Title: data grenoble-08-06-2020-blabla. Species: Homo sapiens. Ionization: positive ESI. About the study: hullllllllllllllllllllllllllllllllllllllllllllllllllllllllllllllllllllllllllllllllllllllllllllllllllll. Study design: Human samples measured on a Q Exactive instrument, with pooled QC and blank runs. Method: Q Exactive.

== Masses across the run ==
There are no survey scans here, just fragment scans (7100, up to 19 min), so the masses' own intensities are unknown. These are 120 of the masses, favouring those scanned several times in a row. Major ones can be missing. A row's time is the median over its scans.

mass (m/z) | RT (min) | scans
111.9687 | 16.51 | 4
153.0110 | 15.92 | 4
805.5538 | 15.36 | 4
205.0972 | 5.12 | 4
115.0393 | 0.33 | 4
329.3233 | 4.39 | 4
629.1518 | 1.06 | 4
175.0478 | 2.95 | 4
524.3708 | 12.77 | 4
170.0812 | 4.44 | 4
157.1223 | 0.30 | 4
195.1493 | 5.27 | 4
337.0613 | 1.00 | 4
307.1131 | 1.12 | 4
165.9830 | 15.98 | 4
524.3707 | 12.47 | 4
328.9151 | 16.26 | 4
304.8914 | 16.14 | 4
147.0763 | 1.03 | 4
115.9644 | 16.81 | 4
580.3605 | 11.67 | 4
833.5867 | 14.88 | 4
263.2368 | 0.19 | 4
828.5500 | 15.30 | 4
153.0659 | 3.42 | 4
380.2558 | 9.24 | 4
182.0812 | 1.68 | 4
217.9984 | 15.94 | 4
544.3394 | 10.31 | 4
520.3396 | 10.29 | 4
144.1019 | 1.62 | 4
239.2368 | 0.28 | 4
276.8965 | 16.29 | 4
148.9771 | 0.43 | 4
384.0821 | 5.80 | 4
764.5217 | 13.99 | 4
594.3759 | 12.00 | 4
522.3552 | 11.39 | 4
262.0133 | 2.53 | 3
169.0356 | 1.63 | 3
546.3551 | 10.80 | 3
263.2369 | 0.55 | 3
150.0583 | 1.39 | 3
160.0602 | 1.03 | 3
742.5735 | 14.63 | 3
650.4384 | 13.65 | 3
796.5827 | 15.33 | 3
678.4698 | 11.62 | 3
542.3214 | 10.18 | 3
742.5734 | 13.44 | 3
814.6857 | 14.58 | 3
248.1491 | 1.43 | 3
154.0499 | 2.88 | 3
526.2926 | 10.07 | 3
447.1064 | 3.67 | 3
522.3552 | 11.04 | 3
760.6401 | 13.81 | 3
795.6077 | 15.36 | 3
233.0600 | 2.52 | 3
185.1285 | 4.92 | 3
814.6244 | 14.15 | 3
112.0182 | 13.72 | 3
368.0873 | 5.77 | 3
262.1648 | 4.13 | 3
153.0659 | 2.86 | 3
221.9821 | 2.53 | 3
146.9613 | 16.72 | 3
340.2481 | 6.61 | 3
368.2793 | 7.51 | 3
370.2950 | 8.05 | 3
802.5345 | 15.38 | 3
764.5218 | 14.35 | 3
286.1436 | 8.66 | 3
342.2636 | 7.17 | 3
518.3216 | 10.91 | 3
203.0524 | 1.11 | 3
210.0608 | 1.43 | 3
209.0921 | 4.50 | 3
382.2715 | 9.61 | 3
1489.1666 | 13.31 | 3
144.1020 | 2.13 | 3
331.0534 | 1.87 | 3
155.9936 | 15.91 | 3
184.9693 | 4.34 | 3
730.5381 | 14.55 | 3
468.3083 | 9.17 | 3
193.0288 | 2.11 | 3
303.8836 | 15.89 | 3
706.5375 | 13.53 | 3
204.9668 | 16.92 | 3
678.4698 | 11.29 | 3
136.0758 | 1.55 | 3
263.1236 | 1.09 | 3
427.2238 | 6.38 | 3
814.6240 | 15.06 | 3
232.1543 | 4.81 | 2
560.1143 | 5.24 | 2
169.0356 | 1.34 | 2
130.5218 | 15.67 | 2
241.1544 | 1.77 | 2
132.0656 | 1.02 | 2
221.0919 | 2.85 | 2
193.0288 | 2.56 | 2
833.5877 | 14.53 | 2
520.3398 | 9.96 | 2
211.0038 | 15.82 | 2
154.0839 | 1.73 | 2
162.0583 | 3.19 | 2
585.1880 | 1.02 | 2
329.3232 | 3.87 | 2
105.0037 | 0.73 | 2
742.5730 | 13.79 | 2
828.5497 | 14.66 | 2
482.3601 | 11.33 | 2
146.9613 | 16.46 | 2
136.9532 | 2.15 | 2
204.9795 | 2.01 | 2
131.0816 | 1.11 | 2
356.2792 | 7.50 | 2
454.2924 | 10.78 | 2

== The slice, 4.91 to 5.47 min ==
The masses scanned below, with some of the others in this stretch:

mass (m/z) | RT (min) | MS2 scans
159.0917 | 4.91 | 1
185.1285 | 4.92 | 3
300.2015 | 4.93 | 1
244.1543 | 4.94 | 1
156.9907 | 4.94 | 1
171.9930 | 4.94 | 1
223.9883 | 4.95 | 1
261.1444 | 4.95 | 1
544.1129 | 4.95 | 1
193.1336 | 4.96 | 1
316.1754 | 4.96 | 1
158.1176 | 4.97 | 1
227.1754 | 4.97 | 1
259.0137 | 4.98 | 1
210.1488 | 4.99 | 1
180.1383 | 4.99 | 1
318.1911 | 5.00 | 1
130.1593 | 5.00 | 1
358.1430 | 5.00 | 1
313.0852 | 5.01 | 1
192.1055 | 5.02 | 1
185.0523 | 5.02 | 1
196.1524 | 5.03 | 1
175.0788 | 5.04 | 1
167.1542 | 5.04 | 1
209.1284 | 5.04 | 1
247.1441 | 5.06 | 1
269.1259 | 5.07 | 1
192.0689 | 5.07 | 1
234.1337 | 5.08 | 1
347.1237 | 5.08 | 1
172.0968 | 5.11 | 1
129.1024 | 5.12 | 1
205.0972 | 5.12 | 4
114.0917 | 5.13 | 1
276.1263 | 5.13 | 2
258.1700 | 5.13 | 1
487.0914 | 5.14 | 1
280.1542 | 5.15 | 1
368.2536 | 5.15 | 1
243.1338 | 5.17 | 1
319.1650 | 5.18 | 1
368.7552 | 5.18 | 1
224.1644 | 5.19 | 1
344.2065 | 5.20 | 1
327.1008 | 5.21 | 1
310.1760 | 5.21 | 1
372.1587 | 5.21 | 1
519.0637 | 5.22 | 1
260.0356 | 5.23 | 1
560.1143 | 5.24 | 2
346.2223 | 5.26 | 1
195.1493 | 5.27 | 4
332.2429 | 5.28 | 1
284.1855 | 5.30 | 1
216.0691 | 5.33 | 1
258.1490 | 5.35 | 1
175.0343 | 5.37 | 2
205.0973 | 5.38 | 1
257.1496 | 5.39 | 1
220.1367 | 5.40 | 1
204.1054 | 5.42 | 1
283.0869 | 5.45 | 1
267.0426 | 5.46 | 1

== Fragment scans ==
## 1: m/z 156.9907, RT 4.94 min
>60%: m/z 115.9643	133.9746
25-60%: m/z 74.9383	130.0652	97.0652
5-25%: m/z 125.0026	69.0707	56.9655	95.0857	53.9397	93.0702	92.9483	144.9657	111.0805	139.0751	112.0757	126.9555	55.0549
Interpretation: Likely inorganic or metal-containing ion. A better scan would help confirm this. Estimated probability 0.78.

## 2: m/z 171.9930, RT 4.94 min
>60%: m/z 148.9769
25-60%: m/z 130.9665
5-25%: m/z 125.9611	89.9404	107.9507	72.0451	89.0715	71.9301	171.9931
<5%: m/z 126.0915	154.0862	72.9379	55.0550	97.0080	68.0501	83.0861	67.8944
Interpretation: Likely inorganic or metal-containing ion. Estimated probability 0.80.

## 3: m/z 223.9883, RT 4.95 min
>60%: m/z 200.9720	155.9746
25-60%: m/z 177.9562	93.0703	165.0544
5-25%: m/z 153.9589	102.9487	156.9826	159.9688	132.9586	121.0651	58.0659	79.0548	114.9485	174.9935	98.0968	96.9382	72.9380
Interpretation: Likely inorganic or metal-containing ion. Estimated probability 0.80.

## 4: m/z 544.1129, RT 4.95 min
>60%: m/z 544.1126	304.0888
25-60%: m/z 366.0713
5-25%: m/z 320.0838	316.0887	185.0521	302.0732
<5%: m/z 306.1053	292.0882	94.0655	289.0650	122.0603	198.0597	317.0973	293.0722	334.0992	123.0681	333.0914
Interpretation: By mass alone: 122.0603 C7H8NO+, 94.0655 C6H8N+.

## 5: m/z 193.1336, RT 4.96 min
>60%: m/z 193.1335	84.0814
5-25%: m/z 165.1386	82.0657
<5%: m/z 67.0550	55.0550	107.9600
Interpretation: The ion is C11H17N2O+. Estimated probability 0.99.
Peak formulas, by exact mass:
193.1335 C11H17N2O+ precursor
165.1386 C10H17N2+
84.0814 C5H10N+
82.0657 C5H8N+
67.0550 C5H7+
Possible structures for C11H18N2O2 [M+H-H2O]+ (probability):
2-methyl-N-(2-oxoazepan-3-yl)but-2-enamide, CC=C(C)C(=O)NC1CCCCNC1=O 0.17
something else 0.83

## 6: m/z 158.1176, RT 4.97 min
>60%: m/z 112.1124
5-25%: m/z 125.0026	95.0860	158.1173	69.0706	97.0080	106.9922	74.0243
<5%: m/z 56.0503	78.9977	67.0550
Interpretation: The ion is C8H16NO2+. Estimated probability 0.99. Class: Carboxylic acids and derivatives.
Peak formulas, by exact mass:
158.1173 C8H16NO2+ precursor
112.1124 C7H14N+
95.0860 C7H11+
74.0243 C2H4NO2+
69.0706 C5H9+
56.0503 C3H6N+
Possible structures for C8H15NO2 [M+H]+ (probability):
2-aminooct-5-enoic acid, CCC=CCCC(N)C(=O)O 0.28
5-propylpyrrolidine-2-carboxylic acid, CCCC1CCC(C(=O)O)N1 0.04
something else 0.68

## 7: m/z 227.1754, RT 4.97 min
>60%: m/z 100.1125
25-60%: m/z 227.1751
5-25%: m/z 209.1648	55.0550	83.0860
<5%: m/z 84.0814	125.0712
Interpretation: The ion is C12H23N2O2+. Estimated probability 1.00.
Peak formulas, by exact mass:
227.1751 C12H23N2O2+ precursor
209.1648 C12H21N2O+
100.1125 C6H14N+
83.0860 C6H11+
55.0550 C4H7+

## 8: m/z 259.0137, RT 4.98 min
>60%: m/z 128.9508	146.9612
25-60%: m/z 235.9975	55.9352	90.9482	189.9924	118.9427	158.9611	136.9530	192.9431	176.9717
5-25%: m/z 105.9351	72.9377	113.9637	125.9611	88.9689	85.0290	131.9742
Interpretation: Likely inorganic or metal-containing ion. Estimated probability 0.80.

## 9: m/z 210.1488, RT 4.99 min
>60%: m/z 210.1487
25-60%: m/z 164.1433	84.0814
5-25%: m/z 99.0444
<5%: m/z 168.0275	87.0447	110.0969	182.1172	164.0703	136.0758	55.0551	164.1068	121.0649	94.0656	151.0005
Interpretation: The ion is C12H20NO2+. Estimated probability 0.99.
Peak formulas, by exact mass:
210.1487 C12H20NO2+ precursor
164.1433 C11H18N+
110.0969 C7H12N+
99.0444 C5H7O2+
87.0447 C4H7O2+
84.0814 C5H10N+

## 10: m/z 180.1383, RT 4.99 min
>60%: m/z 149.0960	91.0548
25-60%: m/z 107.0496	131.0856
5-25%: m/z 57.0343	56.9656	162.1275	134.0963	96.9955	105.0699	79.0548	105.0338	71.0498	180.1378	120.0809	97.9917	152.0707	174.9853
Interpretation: The ion is C11H18NO+. Estimated probability 0.99. Class: Benzene and substituted derivatives.
Peak formulas, by exact mass:
180.1378 C11H18NO+ precursor
162.1275 C11H16N+
149.0960 C10H13O+
134.0963 C9H12N+
131.0856 C10H11+
120.0809 C8H10N+
107.0496 C7H7O+
105.0699 C8H9+
91.0548 C7H7+
79.0548 C6H7+
71.0498 C4H7O+
57.0343 C3H5O+

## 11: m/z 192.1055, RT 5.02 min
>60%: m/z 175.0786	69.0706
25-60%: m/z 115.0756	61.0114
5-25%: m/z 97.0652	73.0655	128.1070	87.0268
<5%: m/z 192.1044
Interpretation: The ion is C8H18NO2S+. Estimated probability 1.00.
Peak formulas, by exact mass:
192.1044 C8H18NO2S+ precursor
175.0786 C8H15O2S+
128.1070 C7H14NO+
115.0756 C6H11O2+
97.0652 C6H9O+
87.0268 C4H7S+
73.0655 C4H9O+
69.0706 C5H9+
61.0114 C2H5S+
Possible structures for C8H17NO2S [M+H]+ (probability):
6-(2-aminoethylsulfanyl)hexanoic acid, NCCSCCCCCC(=O)O 0.44
something else 0.56

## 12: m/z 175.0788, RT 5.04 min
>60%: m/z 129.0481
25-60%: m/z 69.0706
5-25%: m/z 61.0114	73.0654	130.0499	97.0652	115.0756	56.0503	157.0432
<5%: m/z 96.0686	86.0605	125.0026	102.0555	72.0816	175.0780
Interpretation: The ion is C8H15O2S+. This ion alone may not settle the call. Much of the strong signal is not assigned to this ion.

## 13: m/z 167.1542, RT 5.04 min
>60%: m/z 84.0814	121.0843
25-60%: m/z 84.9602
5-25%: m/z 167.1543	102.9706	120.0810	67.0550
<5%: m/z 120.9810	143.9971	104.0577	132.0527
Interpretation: The ion is C10H19N2+. Much of the strong signal is not assigned to this ion.

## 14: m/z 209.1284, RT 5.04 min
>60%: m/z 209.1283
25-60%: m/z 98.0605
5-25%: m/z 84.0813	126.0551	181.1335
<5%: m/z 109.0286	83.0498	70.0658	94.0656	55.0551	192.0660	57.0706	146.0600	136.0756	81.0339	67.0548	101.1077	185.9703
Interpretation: The ion is C11H17N2O2+. Estimated probability 0.93.
Peak formulas, by exact mass:
209.1283 C11H17N2O2+ precursor
181.1335 C10H17N2O+
126.0551 C6H8NO2+
109.0286 C6H5O2+
98.0605 C5H8NO+
94.0656 C6H8N+
84.0813 C5H10N+
83.0498 C5H7O+
70.0658 C4H8N+
55.0551 C4H7+

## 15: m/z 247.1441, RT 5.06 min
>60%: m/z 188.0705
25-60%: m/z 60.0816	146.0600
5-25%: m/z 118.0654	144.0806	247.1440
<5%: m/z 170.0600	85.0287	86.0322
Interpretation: [M]+ of C14H19N2O2: Hypaphorine, C[N+](C)(C)C(Cc1c[nH]c2ccccc12)C(=O)O. Estimated probability 0.90. Class: Carboxylic acids and derivatives.
Peak formulas, by exact mass:
247.1440 C14H19N2O2+ precursor
188.0705 C11H10NO2+
146.0600 C9H8NO+
144.0806 C10H10N+
118.0654 C8H8N+
60.0816 C3H10N+ protonated trimethylamine
Possible structures for C14H19N2O2 [M]+ (probability):
Hypaphorine, C[N+](C)(C)C(Cc1c[nH]c2ccccc12)C(=O)O 0.90
something else 0.10

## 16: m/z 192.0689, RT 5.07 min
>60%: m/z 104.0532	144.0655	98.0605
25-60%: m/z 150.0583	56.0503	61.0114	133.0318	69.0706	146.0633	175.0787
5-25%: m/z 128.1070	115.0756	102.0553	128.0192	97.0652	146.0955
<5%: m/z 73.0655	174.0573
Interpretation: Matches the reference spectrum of N-acetyl-dl-methionine. Formula C7H13NO3S, ion [M+H]+, structure N(C(C)=O)C(CCSC)C(=O)O. The isomer CCCC(=O)NC(CS)C(=O)O fits about as well. Class: Organic acids and derivatives / Carboxylic acids and derivatives.
Peak formulas, by exact mass:
150.0583 C5H12NO2S+
146.0633 C6H12NOS+
144.0655 C6H10NO3+
133.0318 C5H9O2S+
104.0532 C4H10NS+
102.0553 C4H8NO2+
98.0605 C5H8NO+
61.0114 C2H5S+
56.0503 C3H6N+

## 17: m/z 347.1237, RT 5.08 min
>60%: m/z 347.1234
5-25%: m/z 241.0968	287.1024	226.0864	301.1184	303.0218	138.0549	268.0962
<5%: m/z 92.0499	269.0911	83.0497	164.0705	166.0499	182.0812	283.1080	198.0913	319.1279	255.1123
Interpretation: C17H19N2O6+; most likely C17H18N2O6 as [M+H]+. No structure assigned. Estimated probability 0.79.
Peak formulas, by exact mass:
347.1234 C17H19N2O6+ precursor
301.1184 C16H17N2O4+
283.1080 C16H15N2O3+
269.0911 C12H15NO6+•
226.0864 C14H12NO2+
198.0913 C13H12NO+
182.0812 C9H12NO3+
166.0499 C8H8NO3+
164.0705 C9H10NO2+
138.0549 C7H8NO2+
92.0499 C6H6N+
83.0497 C5H7O+

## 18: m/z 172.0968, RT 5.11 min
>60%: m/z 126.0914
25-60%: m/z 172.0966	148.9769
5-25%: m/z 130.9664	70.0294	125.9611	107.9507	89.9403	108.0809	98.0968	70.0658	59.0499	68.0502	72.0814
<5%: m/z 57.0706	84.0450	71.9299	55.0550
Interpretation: The ion is C8H14NO3+. Estimated probability 0.99.
Peak formulas, by exact mass:
172.0966 C8H14NO3+ precursor
126.0914 C7H12NO+
108.0809 C7H10N+
98.0968 C6H12N+
84.0450 C4H6NO+
72.0814 C4H10N+
70.0658 C4H8N+
70.0294 C3H4NO+
68.0502 C4H6N+
59.0499 C3H7O+
57.0706 C4H9+

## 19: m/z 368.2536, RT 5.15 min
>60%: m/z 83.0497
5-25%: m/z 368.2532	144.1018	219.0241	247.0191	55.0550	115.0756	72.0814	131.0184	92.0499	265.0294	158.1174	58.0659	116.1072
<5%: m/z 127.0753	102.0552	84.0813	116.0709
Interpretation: By mass alone: 116.1072 C6H14NO+, 115.0756 C6H11O2+, 92.0499 C6H6N+, 83.0497 C5H7O+, 72.0814 C4H10N+. Formula candidates: C19H34N3O4+ 0.12.

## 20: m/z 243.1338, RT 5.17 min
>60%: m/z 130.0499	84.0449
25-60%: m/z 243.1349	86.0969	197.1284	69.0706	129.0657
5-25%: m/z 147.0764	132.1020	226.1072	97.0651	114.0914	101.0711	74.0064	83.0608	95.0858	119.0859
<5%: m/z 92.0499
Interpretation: The ion is C11H19N2O4+. Estimated probability 1.00. Class: Carboxylic acids and derivatives.
Peak formulas, by exact mass:
243.1349 C11H19N2O4+ precursor
226.1072 C11H16NO4+
197.1284 C10H17N2O2+
147.0764 C5H11N2O3+
132.1020 C6H14NO2+
130.0499 C5H8NO3+
129.0657 C5H9N2O2+
119.0859 C9H11+
114.0914 C6H12NO+
101.0711 C4H9N2O+
97.0651 C6H9O+
95.0858 C7H11+
92.0499 C6H6N+
86.0969 C5H12N+
84.0449 C4H6NO+
83.0608 C4H7N2+
69.0706 C5H9+

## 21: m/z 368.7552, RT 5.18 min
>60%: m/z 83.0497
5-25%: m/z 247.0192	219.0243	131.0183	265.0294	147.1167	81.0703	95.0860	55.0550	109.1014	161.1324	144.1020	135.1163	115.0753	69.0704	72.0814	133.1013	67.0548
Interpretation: By mass alone: 144.1020 C7H14NO2+, 133.1013 C10H13+, 115.0753 C6H11O2+, 109.1014 C8H13+, 95.0860 C7H11+, 83.0497 C5H7O+, 81.0703 C6H9+, 72.0814 C4H10N+, 69.0704 C5H9+, 67.0548 C5H7+.

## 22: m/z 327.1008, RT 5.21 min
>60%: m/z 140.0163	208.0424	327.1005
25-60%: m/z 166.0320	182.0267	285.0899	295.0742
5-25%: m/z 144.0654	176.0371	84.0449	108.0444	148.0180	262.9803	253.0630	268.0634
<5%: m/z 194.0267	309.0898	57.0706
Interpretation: C14H19N2O5S+; most likely C14H18N2O5S as [M+H]+. No structure assigned. Estimated probability 0.99.
Peak formulas, by exact mass:
327.1005 C14H19N2O5S+ precursor
208.0424 C10H10NO2S+
194.0267 C9H8NO2S+
182.0267 C8H8NO2S+
166.0320 C8H8NOS+
144.0654 C6H10NO3+
140.0163 C6H6NOS+
108.0444 C6H6NO+
84.0449 C4H6NO+
Possible structures for C14H18N2O5S [M+H]+ (probability):
COC(=O)C(CSc1cc(NC(C)=O)ccc1O)NC(C)=O (in silico) 0.22
something else 0.78

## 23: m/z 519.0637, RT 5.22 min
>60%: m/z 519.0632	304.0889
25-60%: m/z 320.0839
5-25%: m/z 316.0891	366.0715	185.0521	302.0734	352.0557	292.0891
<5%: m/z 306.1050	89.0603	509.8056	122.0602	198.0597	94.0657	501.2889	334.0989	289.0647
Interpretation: By mass alone: 122.0602 C7H8NO+, 89.0603 C4H9O2+.

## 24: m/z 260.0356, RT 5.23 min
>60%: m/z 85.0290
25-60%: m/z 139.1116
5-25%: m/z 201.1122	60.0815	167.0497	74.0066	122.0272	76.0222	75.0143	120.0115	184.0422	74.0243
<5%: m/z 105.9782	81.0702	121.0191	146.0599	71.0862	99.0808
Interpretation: By mass alone: 85.0290 C4H5O2+, 74.0243 C2H4NO2+.

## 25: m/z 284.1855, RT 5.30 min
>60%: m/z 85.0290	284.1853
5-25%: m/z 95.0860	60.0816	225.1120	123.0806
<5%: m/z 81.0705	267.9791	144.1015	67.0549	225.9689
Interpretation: Level 3: CAR 8:2 | C15H25NO4 | [M+H]+. The chain is known only by its carbons and double bonds.
Peak formulas, by exact mass:
284.1853 C15H26NO4+ precursor
225.1120 C12H17O4+
123.0806 C8H11O+
95.0860 C7H11+
85.0290 C4H5O2+
60.0816 C3H10N+

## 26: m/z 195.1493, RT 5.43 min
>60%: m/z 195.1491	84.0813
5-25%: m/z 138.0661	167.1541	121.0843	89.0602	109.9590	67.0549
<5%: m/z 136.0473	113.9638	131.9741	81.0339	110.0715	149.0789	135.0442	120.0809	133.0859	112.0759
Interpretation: Ion formula probably C11H19N2O+. The call may need more than this one scan. Estimated probability 0.84.
Peak formulas, by exact mass:
195.1491 C11H19N2O+ precursor
167.1541 C10H19N2+
84.0813 C5H10N+
81.0339 C5H5O+
67.0549 C5H7+

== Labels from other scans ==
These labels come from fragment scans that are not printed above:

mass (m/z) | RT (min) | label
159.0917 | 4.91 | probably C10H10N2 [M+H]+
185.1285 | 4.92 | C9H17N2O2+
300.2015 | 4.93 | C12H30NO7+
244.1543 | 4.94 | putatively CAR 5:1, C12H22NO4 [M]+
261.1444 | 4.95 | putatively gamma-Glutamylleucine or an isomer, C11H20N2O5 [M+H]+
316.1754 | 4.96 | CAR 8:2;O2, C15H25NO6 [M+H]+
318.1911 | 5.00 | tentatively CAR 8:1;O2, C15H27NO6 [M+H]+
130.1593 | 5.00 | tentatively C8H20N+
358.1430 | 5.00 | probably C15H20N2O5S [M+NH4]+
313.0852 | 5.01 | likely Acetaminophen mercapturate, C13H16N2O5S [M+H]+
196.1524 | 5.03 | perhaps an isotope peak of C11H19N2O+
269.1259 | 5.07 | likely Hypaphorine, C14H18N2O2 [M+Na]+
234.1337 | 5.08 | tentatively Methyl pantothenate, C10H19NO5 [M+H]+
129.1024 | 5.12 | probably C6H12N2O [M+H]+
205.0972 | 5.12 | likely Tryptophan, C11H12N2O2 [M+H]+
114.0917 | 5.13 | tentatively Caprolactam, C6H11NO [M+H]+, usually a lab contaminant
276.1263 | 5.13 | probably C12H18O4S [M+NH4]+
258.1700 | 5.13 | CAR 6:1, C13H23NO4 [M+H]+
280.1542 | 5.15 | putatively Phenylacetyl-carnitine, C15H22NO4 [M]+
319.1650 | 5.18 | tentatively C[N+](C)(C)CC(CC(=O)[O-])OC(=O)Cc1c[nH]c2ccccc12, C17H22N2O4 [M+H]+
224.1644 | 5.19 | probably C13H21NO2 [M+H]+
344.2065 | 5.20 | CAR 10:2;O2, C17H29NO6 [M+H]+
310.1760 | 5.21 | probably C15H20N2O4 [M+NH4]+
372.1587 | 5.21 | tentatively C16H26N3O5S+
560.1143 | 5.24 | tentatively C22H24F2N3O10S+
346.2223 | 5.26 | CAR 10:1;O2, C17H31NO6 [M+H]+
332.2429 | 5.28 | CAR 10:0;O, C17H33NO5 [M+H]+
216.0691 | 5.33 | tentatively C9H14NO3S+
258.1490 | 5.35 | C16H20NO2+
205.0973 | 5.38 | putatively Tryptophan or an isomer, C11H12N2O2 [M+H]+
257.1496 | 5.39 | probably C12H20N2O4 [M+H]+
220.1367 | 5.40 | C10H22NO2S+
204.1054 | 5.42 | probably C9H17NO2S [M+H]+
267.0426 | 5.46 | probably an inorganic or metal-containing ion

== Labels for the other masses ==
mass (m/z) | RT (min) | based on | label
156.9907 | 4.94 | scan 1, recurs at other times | probably an inorganic or metal-containing ion (perhaps background, or a peak's tail)
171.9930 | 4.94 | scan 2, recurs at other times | probably an inorganic or metal-containing ion (perhaps background, or a peak's tail)
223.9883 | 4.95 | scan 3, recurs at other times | probably an inorganic or metal-containing ion (perhaps background, or a peak's tail)
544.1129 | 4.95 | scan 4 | not assigned
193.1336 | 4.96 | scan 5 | C11H17N2O+
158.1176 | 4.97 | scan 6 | C8H16NO2+
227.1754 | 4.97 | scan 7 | C12H23N2O2+
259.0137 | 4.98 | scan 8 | probably an inorganic or metal-containing ion
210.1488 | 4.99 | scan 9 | C12H20NO2+
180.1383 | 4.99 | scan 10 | C11H18NO+
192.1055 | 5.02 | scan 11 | C8H18NO2S+
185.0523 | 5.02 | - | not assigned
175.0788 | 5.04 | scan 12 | probably C8H15O2S+ (the spectrum may be mixed)
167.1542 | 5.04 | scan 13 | probably C10H19N2+ (the spectrum may be mixed)
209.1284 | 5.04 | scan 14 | C11H17N2O2+
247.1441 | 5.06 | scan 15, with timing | Hypaphorine, C14H19N2O2 [M]+, though it may just be [M+H]+ of the molecule that gives 269.1259 (likely Hypaphorine)
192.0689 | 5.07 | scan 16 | putatively N-acetyl-dl-methionine or an isomer, C7H13NO3S [M+H]+
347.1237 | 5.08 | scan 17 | probably C17H18N2O6 [M+H]+
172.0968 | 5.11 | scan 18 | C8H14NO3+
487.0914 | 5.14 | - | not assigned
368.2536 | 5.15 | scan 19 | not assigned
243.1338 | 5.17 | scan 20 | C11H19N2O4+
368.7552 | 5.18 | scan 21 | not assigned
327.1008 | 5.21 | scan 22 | probably C14H18N2O5S [M+H]+
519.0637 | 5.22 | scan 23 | not assigned
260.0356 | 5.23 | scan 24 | not assigned
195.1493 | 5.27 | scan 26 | tentatively C11H19N2O+
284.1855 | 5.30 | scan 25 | CAR 8:2, C15H25NO4 [M+H]+
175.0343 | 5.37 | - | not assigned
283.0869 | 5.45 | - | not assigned